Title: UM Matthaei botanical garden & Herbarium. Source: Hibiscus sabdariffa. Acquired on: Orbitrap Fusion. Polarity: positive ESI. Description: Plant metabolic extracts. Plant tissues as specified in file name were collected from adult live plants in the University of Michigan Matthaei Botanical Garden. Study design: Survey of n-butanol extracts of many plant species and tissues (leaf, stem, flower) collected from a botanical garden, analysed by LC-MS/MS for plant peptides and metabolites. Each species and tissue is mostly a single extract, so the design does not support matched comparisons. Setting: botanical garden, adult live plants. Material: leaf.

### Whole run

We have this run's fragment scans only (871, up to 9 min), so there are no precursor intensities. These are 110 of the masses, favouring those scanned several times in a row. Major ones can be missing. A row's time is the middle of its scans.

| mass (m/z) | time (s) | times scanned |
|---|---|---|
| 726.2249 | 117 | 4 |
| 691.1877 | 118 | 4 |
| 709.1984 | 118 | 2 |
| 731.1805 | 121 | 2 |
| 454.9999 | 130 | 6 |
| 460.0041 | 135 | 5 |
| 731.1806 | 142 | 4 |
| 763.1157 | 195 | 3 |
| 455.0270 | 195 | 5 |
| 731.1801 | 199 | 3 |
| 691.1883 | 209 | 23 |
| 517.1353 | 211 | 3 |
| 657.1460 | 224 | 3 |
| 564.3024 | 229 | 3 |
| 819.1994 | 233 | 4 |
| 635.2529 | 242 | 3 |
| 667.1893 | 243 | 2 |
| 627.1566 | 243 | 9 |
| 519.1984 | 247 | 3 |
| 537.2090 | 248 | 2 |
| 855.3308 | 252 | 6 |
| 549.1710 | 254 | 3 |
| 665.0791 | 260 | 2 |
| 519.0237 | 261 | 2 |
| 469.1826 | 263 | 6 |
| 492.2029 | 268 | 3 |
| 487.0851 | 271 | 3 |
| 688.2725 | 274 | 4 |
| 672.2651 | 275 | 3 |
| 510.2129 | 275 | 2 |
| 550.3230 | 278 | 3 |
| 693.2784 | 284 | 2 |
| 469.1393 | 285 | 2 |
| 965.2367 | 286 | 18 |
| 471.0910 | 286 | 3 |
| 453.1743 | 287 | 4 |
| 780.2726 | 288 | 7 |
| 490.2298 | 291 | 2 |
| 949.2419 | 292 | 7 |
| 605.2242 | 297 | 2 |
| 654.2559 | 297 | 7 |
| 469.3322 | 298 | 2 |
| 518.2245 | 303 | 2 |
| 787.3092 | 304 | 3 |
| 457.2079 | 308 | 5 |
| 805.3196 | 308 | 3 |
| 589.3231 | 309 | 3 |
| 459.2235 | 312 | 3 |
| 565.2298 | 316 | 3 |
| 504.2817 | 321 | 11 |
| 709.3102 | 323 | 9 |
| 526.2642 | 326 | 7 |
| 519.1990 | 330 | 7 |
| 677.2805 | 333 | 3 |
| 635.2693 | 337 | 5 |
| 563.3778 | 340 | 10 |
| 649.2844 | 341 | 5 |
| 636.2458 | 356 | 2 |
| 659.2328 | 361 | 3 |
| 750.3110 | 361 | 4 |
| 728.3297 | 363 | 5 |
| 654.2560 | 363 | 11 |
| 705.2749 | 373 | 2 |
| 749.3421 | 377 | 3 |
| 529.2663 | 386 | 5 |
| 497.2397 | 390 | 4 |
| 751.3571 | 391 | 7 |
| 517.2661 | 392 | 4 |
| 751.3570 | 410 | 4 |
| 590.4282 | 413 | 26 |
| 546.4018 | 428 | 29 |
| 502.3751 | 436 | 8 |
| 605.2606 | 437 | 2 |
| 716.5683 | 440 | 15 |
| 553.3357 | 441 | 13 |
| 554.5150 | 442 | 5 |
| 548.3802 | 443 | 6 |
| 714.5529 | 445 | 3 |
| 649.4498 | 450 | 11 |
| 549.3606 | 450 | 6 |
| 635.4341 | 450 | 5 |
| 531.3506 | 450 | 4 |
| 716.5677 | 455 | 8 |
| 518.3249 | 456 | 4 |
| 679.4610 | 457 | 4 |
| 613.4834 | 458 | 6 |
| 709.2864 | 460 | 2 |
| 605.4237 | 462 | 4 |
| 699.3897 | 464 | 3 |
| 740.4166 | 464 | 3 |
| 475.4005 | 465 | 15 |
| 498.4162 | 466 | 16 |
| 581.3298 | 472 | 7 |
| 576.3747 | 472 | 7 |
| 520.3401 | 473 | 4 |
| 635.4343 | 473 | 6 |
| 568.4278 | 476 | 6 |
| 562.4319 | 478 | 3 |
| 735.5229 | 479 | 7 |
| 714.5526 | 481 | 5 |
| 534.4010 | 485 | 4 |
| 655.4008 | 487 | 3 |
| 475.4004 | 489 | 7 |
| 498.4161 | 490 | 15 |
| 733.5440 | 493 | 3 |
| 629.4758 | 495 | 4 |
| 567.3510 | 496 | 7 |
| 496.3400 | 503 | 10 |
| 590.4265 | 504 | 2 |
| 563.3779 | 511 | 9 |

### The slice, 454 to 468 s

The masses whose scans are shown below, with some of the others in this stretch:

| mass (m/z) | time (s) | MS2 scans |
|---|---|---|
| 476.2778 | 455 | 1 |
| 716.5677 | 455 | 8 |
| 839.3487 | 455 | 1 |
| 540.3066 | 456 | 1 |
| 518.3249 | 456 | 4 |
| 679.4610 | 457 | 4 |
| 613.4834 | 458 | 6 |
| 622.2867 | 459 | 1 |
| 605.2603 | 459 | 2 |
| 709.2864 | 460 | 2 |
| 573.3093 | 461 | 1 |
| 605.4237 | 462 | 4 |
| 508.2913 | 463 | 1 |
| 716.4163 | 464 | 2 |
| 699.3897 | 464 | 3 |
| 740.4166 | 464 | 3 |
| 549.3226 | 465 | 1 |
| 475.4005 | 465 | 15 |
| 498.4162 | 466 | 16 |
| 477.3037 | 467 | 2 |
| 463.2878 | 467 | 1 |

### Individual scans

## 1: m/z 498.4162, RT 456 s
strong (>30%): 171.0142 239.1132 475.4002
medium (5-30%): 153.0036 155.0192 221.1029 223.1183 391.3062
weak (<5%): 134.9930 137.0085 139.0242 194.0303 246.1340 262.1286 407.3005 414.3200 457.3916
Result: Ion formula probably C29H56NO5+. This scan alone may not settle the call. Some main peaks are unassigned, so the spectrum may be mixed.

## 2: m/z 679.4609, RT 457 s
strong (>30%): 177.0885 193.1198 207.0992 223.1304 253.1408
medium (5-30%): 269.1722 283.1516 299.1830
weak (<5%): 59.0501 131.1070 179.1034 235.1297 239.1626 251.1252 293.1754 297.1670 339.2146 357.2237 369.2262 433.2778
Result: [M+Na]+ of C33H68O12; best candidate, uncertain: PPG (11), CC(O)COC(C)COC(C)COC(C)COC(C)COC(C)COC(C)COC(C)COC(C)COC(C)COC(C)CO. This ion alone may not settle the call. Confidence 0.70.
Fragment ions: 131.1070 C7H15O2+; 269.1722 C13H26NaO4+; 299.1830 C14H28NaO5+

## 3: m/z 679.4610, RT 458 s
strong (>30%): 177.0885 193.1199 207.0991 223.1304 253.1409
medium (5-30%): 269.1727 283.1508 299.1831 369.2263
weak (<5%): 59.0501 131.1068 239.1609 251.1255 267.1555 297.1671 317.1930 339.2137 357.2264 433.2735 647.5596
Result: [M+Na]+ of C33H68O12, probably PPG (11), CC(O)COC(C)COC(C)COC(C)COC(C)COC(C)COC(C)COC(C)COC(C)COC(C)COC(C)CO. This ion alone may not settle the call. Confidence 0.72.
Fragment ions: 59.0501 C3H7O+; 131.1068 C7H15O2+; 269.1727 C13H26NaO4+; 299.1831 C14H28NaO5+

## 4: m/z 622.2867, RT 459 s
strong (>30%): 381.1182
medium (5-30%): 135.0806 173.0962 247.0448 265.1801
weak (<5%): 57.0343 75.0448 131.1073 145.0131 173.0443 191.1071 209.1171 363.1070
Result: Likely formula C31H40O12 ([M+NH4]+, ion C31H44NO12+). Confidence 0.96. Class: Benzene and substituted derivatives.
Fragment ions: 135.0806 C9H11O+; 173.0962 C12H13O+; 247.0448 C9H11O8+; 265.1801 C16H25O3+; 381.1182 C18H21O9+

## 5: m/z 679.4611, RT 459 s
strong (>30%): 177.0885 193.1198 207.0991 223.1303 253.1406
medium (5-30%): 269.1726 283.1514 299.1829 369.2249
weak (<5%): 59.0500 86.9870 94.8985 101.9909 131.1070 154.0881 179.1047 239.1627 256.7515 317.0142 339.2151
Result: [M+Na]+ of C33H68O12; best candidate, uncertain: PPG (11), CC(O)COC(C)COC(C)COC(C)COC(C)COC(C)COC(C)COC(C)COC(C)COC(C)COC(C)CO. This ion alone may not settle the call. Confidence 0.69.
Fragment ions: 269.1726 C13H26NaO4+; 299.1829 C14H28NaO5+

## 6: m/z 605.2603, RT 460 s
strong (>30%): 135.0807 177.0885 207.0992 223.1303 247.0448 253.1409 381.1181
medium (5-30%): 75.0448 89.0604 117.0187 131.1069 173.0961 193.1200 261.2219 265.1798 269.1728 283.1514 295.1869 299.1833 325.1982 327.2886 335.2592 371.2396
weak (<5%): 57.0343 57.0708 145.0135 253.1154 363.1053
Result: Appears at about the same time as scan 4, and together they fit one molecule, C31H40O12, as [M+NH4]+ there and [M+H]+ here. So this ion is probably C31H41O12+.

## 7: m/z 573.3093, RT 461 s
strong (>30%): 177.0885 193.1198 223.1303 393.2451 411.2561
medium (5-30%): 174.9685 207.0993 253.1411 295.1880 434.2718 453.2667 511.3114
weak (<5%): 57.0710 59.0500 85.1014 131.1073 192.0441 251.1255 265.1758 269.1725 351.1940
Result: Mass differences fit C6H10O5 to 411.2561, C6H12O6 to 393.2451. No formula scored well. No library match.

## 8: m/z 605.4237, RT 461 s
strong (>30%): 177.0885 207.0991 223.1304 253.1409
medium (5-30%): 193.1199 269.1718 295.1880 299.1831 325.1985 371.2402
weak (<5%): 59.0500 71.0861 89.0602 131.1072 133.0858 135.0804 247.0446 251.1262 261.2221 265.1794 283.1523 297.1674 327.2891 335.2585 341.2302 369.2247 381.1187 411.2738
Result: [M+Na]+ of C30H62O10; a weak lead is Polidocanol, CCCCCCCCCCCCOCCOCCOCCOCCOCCOCCOCCOCCOCCO or something close to it. This ion alone may not settle the call. Confidence 0.61.
Fragment ions: 269.1718 C13H26NaO4+; 299.1831 C14H28NaO5+; 371.2402 C18H36NaO6+

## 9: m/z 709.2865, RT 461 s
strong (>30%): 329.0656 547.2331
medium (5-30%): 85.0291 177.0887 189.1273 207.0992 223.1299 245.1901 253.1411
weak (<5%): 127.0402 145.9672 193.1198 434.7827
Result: Mass differences fit C6H10O5 to 547.2331. By mass alone: 85.0291 C4H5O2+. No formula scored well. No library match.

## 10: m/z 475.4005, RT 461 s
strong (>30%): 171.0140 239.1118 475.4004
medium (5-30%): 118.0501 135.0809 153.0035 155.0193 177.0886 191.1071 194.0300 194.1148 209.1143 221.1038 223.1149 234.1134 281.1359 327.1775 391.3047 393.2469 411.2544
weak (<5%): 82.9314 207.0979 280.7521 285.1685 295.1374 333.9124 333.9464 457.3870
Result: By mass alone: 135.0809 C9H11O+, 118.0501 C4H8NO3+. No formula scored well. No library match.

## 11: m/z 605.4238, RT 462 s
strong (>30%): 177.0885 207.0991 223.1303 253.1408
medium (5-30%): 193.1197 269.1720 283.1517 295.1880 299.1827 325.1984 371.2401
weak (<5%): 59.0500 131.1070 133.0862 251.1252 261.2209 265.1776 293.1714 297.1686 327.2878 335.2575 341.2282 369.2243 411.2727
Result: [M+Na]+ of C30H62O10; a weak lead is Polidocanol, CCCCCCCCCCCCOCCOCCOCCOCCOCCOCCOCCOCCOCCO or something close to it. This ion alone may not settle the call. Confidence 0.55.
Fragment ions: 269.1720 C13H26NaO4+; 299.1827 C14H28NaO5+; 371.2401 C18H36NaO6+

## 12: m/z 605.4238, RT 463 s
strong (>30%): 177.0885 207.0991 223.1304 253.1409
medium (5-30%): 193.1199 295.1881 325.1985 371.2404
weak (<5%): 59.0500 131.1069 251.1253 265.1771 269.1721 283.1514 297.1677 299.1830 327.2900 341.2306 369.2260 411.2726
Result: [M+Na]+ of C30H62O10; a weak lead is Polidocanol, CCCCCCCCCCCCOCCOCCOCCOCCOCCOCCOCCOCCOCCO or something close to it. This ion alone may not settle the call. Confidence 0.64.
Fragment ions: 269.1721 C13H26NaO4+; 299.1830 C14H28NaO5+; 371.2404 C18H36NaO6+

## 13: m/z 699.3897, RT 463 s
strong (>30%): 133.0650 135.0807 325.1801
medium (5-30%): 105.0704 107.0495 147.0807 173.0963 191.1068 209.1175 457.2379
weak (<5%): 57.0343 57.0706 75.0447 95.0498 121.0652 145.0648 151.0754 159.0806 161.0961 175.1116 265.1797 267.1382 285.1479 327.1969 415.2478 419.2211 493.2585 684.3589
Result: [M+H]+ of C43H54O8; a weak lead is CCCCOCC(O)COc1ccc(C(C)(C)c2ccc(OCC(O)COc3ccc(C(C)(C)c4ccc(OCC5CO5)cc4)cc3)cc2)cc1 or something close to it. Confidence 0.52. Class: Benzene and substituted derivatives.
Possible structures for C43H54O8 [M+H]+ (probability): CCCCOCC(O)COc1ccc(C(C)(C)c2ccc(OCC(O)COc3ccc(C(C)(C)c4ccc(OCC5CO5)cc4)cc3)cc2)cc1, p=40%; CC(C)COCC(O)COc1ccc(C(C)(C)c2ccc(OCC(O)COc3ccc(C(C)(C)c4ccc(OCC5CO5)cc4)cc3)cc2)cc1, p=12%; not listed, p=48%
Fragment ions: 105.0704 C8H9+; 107.0495 C7H7O+; 133.0650 C9H9O+; 135.0807 C9H11O+; 147.0807 C10H11O+; 151.0754 C9H11O2+; 173.0963 C12H13O+; 175.1116 C12H15O+; 191.1068 C12H15O2+; 209.1175 C12H17O3+; 285.1479 C18H21O3+; 325.1801 C21H25O3+; 457.2379 C30H33O4+

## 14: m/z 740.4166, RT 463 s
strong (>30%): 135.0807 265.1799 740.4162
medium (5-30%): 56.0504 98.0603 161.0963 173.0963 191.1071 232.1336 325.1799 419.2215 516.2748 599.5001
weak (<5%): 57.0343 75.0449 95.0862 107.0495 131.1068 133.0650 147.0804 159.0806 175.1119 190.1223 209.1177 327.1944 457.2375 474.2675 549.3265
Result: Ion formula probably C45H58NO8+. Confidence 0.59.
Fragment ions: 56.0504 C3H6N+; 98.0603 C5H8NO+; 131.1068 C7H15O2+; 135.0807 C9H11O+; 147.0804 C10H11O+; 161.0963 C11H13O+; 173.0963 C12H13O+; 191.1071 C12H15O2+; 232.1336 C14H18NO2+; 265.1799 C16H25O3+; 325.1799 C21H25O3+; 419.2215 C27H31O4+; 457.2375 C30H33O4+; 516.2748 C32H38NO5+; 740.4162 C45H58NO8+ precursor

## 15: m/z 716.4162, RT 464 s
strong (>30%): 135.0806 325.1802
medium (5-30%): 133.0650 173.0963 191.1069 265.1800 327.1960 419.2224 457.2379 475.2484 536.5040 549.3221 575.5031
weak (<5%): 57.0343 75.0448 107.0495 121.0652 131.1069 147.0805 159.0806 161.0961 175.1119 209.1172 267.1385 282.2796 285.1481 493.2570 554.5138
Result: Comes out with scan 13, and together they fit one molecule, C43H54O8, as [M+H]+ there and [M+NH4]+ here. [M+NH4]+ of C43H54O8; a weak lead is CCCCOCC(O)COc1ccc(C(C)(C)c2ccc(OCC(O)COc3ccc(C(C)(C)c4ccc(OCC5CO5)cc4)cc3)cc2)cc1 or something close to it. Confidence 0.51. Class: Benzene and substituted derivatives.
Possible structures for C43H54O8 [M+NH4]+ (probability): CCCCOCC(O)COc1ccc(C(C)(C)c2ccc(OCC(O)COc3ccc(C(C)(C)c4ccc(OCC5CO5)cc4)cc3)cc2)cc1, p=37%; CC(C)COCC(O)COc1ccc(C(C)(C)c2ccc(OCC(O)COc3ccc(C(C)(C)c4ccc(OCC5CO5)cc4)cc3)cc2)cc1, p=15%; not listed, p=48%
Fragment ions: 107.0495 C7H7O+; 131.1069 C7H15O2+; 133.0650 C9H9O+; 135.0806 C9H11O+; 147.0805 C10H11O+; 173.0963 C12H13O+; 191.1069 C12H15O2+; 209.1172 C12H17O3+; 265.1800 C16H25O3+; 325.1802 C21H25O3+; 327.1960 C21H27O3+; 419.2224 C27H31O4+; 457.2379 C30H33O4+; 475.2484 C30H35O5+; 549.3221 C34H45O6+

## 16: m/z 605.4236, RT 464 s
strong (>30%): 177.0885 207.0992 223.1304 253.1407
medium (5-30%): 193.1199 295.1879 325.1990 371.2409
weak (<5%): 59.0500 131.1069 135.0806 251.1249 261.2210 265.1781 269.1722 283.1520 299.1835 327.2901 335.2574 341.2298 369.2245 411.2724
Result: [M+Na]+ of C30H62O10; probably Polidocanol, CCCCCCCCCCCCOCCOCCOCCOCCOCCOCCOCCOCCOCCO or a near isomer. Confidence 0.70. Class: Organooxygen compounds. This ion alone may not settle the call.
Fragment ions: 371.2409 C18H36NaO6+

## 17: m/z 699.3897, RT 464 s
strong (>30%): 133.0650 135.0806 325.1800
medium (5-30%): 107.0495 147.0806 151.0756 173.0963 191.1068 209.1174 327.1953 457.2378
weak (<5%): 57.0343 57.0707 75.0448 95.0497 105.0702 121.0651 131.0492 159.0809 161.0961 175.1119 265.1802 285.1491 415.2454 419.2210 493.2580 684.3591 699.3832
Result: [M+H]+ of C43H54O8; a weak lead is CCCCOCC(O)COc1ccc(C(C)(C)c2ccc(OCC(O)COc3ccc(C(C)(C)c4ccc(OCC5CO5)cc4)cc3)cc2)cc1 or something close to it. Confidence 0.52. Class: Benzene and substituted derivatives.
Possible structures for C43H54O8 [M+H]+ (probability): CCCCOCC(O)COc1ccc(C(C)(C)c2ccc(OCC(O)COc3ccc(C(C)(C)c4ccc(OCC5CO5)cc4)cc3)cc2)cc1, p=40%; CC(C)COCC(O)COc1ccc(C(C)(C)c2ccc(OCC(O)COc3ccc(C(C)(C)c4ccc(OCC5CO5)cc4)cc3)cc2)cc1, p=12%; not listed, p=48%
Fragment ions: 105.0702 C8H9+; 107.0495 C7H7O+; 133.0650 C9H9O+; 135.0806 C9H11O+; 147.0806 C10H11O+; 151.0756 C9H11O2+; 173.0963 C12H13O+; 175.1119 C12H15O+; 191.1068 C12H15O2+; 209.1174 C12H17O3+; 285.1491 C18H21O3+; 325.1800 C21H25O3+; 327.1953 C21H27O3+; 457.2378 C30H33O4+; 699.3832 C43H55O8+ precursor

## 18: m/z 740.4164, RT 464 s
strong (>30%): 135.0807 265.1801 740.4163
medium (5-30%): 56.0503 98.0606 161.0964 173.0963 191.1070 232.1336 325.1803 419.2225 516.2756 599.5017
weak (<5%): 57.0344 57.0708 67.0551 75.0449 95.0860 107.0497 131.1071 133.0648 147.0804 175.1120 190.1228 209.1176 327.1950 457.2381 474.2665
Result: Ion formula probably C45H58NO8+. Confidence 0.59.
Fragment ions: 56.0503 C3H6N+; 98.0606 C5H8NO+; 131.1071 C7H15O2+; 135.0807 C9H11O+; 147.0804 C10H11O+; 161.0964 C11H13O+; 173.0963 C12H13O+; 191.1070 C12H15O2+; 232.1336 C14H18NO2+; 265.1801 C16H25O3+; 325.1803 C21H25O3+; 419.2225 C27H31O4+; 457.2381 C30H33O4+; 516.2756 C32H38NO5+; 740.4163 C45H58NO8+ precursor

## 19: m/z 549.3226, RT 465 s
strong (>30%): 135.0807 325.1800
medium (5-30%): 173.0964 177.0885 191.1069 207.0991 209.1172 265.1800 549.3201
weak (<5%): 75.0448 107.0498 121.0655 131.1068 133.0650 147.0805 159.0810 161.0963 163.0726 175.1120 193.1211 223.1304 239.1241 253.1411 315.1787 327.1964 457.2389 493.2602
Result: Ion formula probably C34H45O6+. Confidence 0.54.
Fragment ions: 135.0807 C9H11O+; 173.0964 C12H13O+; 191.1069 C12H15O2+; 209.1172 C12H17O3+; 265.1800 C16H25O3+; 325.1800 C21H25O3+; 327.1964 C21H27O3+; 549.3201 C34H45O6+ precursor

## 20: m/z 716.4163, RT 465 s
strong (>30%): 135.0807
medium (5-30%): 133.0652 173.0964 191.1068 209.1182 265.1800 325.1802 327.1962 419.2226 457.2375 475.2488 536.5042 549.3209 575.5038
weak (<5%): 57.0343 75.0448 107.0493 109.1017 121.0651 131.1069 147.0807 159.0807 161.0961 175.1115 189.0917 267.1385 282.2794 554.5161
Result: Elutes with scan 13, and together they fit one molecule, C43H54O8, as [M+H]+ there and [M+NH4]+ here. [M+NH4]+ of C43H54O8; a weak lead is CCCCOCC(O)COc1ccc(C(C)(C)c2ccc(OCC(O)COc3ccc(C(C)(C)c4ccc(OCC5CO5)cc4)cc3)cc2)cc1 or something close to it. Confidence 0.51. Class: Benzene and substituted derivatives.
Possible structures for C43H54O8 [M+NH4]+ (probability): CCCCOCC(O)COc1ccc(C(C)(C)c2ccc(OCC(O)COc3ccc(C(C)(C)c4ccc(OCC5CO5)cc4)cc3)cc2)cc1, p=37%; CC(C)COCC(O)COc1ccc(C(C)(C)c2ccc(OCC(O)COc3ccc(C(C)(C)c4ccc(OCC5CO5)cc4)cc3)cc2)cc1, p=15%; not listed, p=48%
Fragment ions: 131.1069 C7H15O2+; 133.0652 C9H9O+; 135.0807 C9H11O+; 173.0964 C12H13O+; 191.1068 C12H15O2+; 209.1182 C12H17O3+; 265.1800 C16H25O3+; 325.1802 C21H25O3+; 327.1962 C21H27O3+; 419.2226 C27H31O4+; 457.2375 C30H33O4+; 475.2488 C30H35O5+; 549.3209 C34H45O6+

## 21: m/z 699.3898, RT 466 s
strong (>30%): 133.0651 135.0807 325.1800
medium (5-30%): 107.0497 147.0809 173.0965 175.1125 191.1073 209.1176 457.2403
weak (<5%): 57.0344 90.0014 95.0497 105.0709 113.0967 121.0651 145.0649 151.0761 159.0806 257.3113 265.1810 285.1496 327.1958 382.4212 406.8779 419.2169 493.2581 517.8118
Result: [M+H]+ of C43H54O8; a weak lead is CCCCOCC(O)COc1ccc(C(C)(C)c2ccc(OCC(O)COc3ccc(C(C)(C)c4ccc(OCC5CO5)cc4)cc3)cc2)cc1 or something close to it. Confidence 0.52. Class: Benzene and substituted derivatives.
Possible structures for C43H54O8 [M+H]+ (probability): CCCCOCC(O)COc1ccc(C(C)(C)c2ccc(OCC(O)COc3ccc(C(C)(C)c4ccc(OCC5CO5)cc4)cc3)cc2)cc1, p=40%; CC(C)COCC(O)COc1ccc(C(C)(C)c2ccc(OCC(O)COc3ccc(C(C)(C)c4ccc(OCC5CO5)cc4)cc3)cc2)cc1, p=12%; not listed, p=48%
Fragment ions: 107.0497 C7H7O+; 133.0651 C9H9O+; 135.0807 C9H11O+; 147.0809 C10H11O+; 173.0965 C12H13O+; 175.1125 C12H15O+; 191.1073 C12H15O2+; 209.1176 C12H17O3+; 285.1496 C18H21O3+; 325.1800 C21H25O3+

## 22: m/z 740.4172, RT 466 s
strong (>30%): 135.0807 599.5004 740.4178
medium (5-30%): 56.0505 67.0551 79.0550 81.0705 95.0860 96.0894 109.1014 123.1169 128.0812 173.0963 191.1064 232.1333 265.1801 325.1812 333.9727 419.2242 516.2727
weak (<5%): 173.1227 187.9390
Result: Ion formula probably C45H58NO8+. Confidence 0.59.
Fragment ions: 56.0505 C3H6N+; 67.0551 C5H7+; 79.0550 C6H7+; 81.0705 C6H9+; 95.0860 C7H11+; 109.1014 C8H13+; 123.1169 C9H15+; 135.0807 C9H11O+; 173.0963 C12H13O+; 191.1064 C12H15O2+; 232.1333 C14H18NO2+; 265.1801 C16H25O3+; 325.1812 C21H25O3+; 740.4178 C45H58NO8+ precursor

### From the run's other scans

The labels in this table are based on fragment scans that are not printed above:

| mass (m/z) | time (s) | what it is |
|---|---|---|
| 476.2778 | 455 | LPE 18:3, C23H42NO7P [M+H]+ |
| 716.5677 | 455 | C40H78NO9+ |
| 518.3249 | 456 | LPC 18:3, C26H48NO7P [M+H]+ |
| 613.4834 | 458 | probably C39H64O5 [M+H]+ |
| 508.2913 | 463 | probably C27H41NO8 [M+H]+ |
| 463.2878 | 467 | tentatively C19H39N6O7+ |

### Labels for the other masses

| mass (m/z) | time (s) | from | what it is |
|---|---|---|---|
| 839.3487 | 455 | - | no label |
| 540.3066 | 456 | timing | probably [M+Na]+ of the molecule that gives 518.3249 (LPC 18:3) |
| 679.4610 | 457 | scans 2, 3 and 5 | likely PPG (11), C33H68O12 [M+Na]+, usually a lab contaminant |
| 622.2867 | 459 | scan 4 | probably C31H40O12 [M+NH4]+ |
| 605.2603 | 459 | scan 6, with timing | probably [M+H]+ of the molecule that gives 622.2867 (C31H40O12) |
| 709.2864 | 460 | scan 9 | no label |
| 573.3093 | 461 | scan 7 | no label |
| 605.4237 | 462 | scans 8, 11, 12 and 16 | likely Polidocanol or an isomer, C30H62O10 [M+Na]+, usually a lab contaminant |
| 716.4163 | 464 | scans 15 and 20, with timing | probably [M+NH4]+ of the molecule that gives 699.3897 (C43H54O8) |
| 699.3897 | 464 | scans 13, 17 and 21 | tentatively CCCCOCC(O)COc1ccc(C(C)(C)c2ccc(OCC(O)COc3ccc(C(C)(C)c4ccc(OCC5CO5)cc4)cc3)cc2)cc1 or an isomer, C43H54O8 [M+H]+ |
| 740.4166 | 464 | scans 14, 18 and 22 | tentatively C45H58NO8+ |
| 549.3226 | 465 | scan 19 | tentatively C34H45O6+ |
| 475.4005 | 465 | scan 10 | no label |
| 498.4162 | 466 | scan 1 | tentatively C29H56NO5+ (the spectrum may be mixed) |
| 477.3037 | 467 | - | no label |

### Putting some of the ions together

- At 456 s, 2 masses probably come from one molecule, LPC 18:3 (C26H48NO7P): 518.3249 [M+H]+ and 540.3066 [M+Na]+.
- At 459 s, 2 masses probably come from one molecule, C31H40O12: 622.2867 [M+NH4]+ and 605.2603 [M+H]+.
- At 464 s, 2 masses probably come from one molecule, tentatively CCCCOCC(O)COc1ccc(C(C)(C)c2ccc(OCC(O)COc3ccc(C(C)(C)c4ccc(OCC5CO5)cc4)cc3)cc2)cc1 or an isomer (C43H54O8): 699.3897 [M+H]+ and 716.4163 [M+NH4]+.